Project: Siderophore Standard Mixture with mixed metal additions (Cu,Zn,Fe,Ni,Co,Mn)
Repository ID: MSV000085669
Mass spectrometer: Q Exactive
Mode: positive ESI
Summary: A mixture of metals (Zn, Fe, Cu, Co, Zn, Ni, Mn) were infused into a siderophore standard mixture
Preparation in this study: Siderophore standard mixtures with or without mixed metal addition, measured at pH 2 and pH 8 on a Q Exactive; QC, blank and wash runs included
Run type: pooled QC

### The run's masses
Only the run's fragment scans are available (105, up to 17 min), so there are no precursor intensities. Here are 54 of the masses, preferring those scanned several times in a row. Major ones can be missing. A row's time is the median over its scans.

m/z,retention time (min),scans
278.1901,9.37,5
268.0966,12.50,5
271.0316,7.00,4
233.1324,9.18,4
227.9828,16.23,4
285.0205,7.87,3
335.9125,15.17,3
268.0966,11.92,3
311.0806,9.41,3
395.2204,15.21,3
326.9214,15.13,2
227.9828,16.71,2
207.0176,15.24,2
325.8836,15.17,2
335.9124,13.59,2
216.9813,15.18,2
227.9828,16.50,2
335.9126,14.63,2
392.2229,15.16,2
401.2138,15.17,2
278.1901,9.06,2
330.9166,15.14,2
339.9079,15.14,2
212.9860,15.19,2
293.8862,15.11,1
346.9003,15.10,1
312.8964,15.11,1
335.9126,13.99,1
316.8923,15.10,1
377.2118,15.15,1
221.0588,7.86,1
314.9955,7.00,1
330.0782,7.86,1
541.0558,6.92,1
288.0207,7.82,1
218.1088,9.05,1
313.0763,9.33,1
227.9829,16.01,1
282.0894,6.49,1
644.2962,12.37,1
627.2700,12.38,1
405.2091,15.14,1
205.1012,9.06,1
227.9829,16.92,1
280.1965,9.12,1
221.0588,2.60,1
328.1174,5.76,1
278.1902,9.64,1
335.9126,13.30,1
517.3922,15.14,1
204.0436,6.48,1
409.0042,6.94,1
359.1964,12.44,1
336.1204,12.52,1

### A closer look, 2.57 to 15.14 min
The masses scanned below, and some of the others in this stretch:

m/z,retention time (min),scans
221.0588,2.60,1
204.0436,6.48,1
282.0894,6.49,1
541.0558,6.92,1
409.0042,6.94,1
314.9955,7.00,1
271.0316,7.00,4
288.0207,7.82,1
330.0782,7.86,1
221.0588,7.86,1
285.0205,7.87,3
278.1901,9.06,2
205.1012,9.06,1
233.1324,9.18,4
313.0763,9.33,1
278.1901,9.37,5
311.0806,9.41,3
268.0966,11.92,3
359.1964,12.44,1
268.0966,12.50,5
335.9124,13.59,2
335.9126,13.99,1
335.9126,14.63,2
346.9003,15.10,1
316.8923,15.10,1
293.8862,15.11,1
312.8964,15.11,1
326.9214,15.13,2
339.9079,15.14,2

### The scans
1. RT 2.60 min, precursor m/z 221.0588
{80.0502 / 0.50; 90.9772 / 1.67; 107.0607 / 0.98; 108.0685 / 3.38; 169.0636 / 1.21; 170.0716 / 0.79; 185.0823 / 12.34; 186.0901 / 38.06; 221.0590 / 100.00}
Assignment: Likely formula C10H9ClN4 ([M+H]+, ion C10H10ClN4+).
Fragment ions:
m/z 221.0590 precursor
m/z 186.0901 C10H10N4+•
m/z 185.0823 C10H9N4+ (loss of HCl)
Structure candidates for C10H9ClN4 [M+H]+, most likely first:
4-N-(6-chloropyridazin-3-yl)benzene-1,4-diamine, Nc1ccc(Nc2ccc(Cl)nn2)cc1 0.22
Nc1ccc(Nc2nccc(Cl)n2)cc1 (in silico) 0.03
something else 0.75

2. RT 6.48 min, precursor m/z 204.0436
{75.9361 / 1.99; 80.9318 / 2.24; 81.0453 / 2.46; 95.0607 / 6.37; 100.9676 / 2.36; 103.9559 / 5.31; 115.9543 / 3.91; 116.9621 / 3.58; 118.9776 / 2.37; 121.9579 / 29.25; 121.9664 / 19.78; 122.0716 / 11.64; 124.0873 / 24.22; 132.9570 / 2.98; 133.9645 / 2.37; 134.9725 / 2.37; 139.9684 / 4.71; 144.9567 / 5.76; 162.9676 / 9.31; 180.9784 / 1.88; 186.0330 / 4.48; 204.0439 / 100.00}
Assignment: Likely inorganic or metal-containing ion.

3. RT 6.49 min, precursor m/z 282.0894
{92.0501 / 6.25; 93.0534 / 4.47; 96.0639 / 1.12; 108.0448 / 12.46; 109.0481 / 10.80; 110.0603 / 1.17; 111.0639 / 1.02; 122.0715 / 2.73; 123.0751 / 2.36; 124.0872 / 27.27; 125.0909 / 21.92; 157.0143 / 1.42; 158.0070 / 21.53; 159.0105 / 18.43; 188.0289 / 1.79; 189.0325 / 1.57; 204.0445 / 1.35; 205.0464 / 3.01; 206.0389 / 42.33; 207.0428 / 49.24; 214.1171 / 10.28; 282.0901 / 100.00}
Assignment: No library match. No confident formula.

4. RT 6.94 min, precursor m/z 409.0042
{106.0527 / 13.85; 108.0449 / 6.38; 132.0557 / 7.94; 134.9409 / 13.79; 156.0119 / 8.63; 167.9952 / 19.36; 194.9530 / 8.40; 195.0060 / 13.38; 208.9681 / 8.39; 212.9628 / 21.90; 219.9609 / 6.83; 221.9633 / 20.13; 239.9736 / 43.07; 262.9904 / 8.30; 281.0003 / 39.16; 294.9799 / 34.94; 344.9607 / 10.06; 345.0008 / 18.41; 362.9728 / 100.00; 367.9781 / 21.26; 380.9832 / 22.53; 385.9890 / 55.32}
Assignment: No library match. No confident formula.

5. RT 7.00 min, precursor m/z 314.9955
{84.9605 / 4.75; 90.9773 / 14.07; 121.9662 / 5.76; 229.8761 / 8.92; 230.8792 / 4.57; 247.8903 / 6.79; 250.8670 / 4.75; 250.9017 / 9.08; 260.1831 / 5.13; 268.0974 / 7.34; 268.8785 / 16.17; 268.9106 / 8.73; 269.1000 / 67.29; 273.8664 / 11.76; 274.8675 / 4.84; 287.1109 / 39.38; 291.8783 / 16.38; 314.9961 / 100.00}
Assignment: Likely inorganic or metal-containing ion.

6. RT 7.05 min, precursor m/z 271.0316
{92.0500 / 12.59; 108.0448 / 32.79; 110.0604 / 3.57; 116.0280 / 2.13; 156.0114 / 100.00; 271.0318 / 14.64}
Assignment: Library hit: sulfamethizole; C9H10N4O2S2; [M+H]+; Cc1nnc(NS(=O)(=O)c2ccc(N)cc2)s1.
Fragment ions:
m/z 271.0318 precursor
m/z 156.0114 C6H6NO2S+ from *S(=O)(=O)c1ccc(N)cc1
m/z 116.0280 C3H6N3S+
m/z 110.0604 C6H8NO+
m/z 108.0448 C6H6NO+
m/z 92.0500 C6H6N+ from *c1ccc(N)cc1

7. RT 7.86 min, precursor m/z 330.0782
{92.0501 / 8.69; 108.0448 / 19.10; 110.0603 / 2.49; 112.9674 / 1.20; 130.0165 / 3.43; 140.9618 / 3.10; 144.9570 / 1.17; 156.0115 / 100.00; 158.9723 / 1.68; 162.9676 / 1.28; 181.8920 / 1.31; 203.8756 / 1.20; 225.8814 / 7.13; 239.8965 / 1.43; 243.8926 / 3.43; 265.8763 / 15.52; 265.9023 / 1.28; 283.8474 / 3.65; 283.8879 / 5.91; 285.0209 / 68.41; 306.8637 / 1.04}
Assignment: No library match. No confident formula. Precursor loses C2H7N to 285.0209.

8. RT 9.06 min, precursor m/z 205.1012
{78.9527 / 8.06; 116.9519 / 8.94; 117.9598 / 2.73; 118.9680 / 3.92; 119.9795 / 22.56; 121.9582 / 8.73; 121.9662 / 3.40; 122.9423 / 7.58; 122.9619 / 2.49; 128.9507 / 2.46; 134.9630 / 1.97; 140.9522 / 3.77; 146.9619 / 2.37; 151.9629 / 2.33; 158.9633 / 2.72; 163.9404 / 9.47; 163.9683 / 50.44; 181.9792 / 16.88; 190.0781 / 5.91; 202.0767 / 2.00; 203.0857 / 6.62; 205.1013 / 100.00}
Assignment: Composition C16H13+; not identified further. May be an in-source fragment.

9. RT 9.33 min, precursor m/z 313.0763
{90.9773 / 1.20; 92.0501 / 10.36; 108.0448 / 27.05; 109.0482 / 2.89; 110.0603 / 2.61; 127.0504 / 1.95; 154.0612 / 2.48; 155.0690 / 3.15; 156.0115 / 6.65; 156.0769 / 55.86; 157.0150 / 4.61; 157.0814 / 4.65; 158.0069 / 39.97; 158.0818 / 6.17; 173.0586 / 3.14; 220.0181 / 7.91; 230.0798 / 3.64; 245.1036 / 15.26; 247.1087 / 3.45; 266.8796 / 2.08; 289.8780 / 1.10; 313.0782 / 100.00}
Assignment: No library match. Formula candidates: C12H14FN4O3S+, score 0.14.

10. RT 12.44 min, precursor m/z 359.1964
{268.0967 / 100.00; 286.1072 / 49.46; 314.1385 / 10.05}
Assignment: Ion formula probably C20H27N2O4+. Some main peaks are unassigned, so the spectrum may be mixed.

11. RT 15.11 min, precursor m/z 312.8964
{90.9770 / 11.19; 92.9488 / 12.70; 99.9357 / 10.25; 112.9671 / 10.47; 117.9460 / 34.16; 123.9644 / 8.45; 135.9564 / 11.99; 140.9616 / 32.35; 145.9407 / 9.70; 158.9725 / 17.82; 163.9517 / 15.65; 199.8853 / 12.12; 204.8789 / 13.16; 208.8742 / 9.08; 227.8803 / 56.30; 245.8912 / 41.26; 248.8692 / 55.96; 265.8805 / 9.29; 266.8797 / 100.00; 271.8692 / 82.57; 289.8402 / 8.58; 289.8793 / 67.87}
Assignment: Likely inorganic or metal-containing ion.

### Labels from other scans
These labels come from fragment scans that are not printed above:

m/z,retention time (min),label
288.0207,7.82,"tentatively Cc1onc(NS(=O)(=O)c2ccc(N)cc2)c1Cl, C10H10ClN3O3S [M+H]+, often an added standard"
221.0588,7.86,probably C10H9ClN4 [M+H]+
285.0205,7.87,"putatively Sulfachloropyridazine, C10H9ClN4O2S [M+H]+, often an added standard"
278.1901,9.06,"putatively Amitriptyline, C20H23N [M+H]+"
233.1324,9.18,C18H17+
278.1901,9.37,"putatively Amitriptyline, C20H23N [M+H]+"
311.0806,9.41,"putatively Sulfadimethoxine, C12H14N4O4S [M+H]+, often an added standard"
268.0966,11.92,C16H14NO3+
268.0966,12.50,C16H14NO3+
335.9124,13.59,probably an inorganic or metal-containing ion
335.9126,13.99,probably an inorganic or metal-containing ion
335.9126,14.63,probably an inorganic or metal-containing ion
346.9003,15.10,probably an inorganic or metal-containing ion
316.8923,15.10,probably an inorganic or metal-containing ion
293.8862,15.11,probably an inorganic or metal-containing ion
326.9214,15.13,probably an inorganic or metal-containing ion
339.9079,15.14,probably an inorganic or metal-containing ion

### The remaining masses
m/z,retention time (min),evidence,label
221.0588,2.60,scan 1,probably C10H9ClN4 [M+H]+
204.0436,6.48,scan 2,probably an inorganic or metal-containing ion
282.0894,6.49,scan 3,no label
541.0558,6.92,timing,"probably [2M+H]+ of the molecule that gives 271.0316 (putatively sulfamethizole), often an added standard"
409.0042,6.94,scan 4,no label
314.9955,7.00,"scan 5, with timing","probably [M+2Na-H]+ of the molecule that gives 271.0316 (putatively sulfamethizole), often an added standard"
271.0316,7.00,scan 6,"putatively sulfamethizole, C9H10N4O2S2 [M+H]+, often an added standard"
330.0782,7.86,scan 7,no label
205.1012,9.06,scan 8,probably C16H13+
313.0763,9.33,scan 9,no label
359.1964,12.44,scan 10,tentatively C20H27N2O4+ (the spectrum may be mixed)
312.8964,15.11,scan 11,probably an inorganic or metal-containing ion

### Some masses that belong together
- At 7.00 min, 3 masses probably come from one molecule, putatively sulfamethizole (C9H10N4O2S2), often an added standard: 271.0316 [M+H]+, 314.9955 [M+2Na-H]+ and 541.0558 [2M+H]+.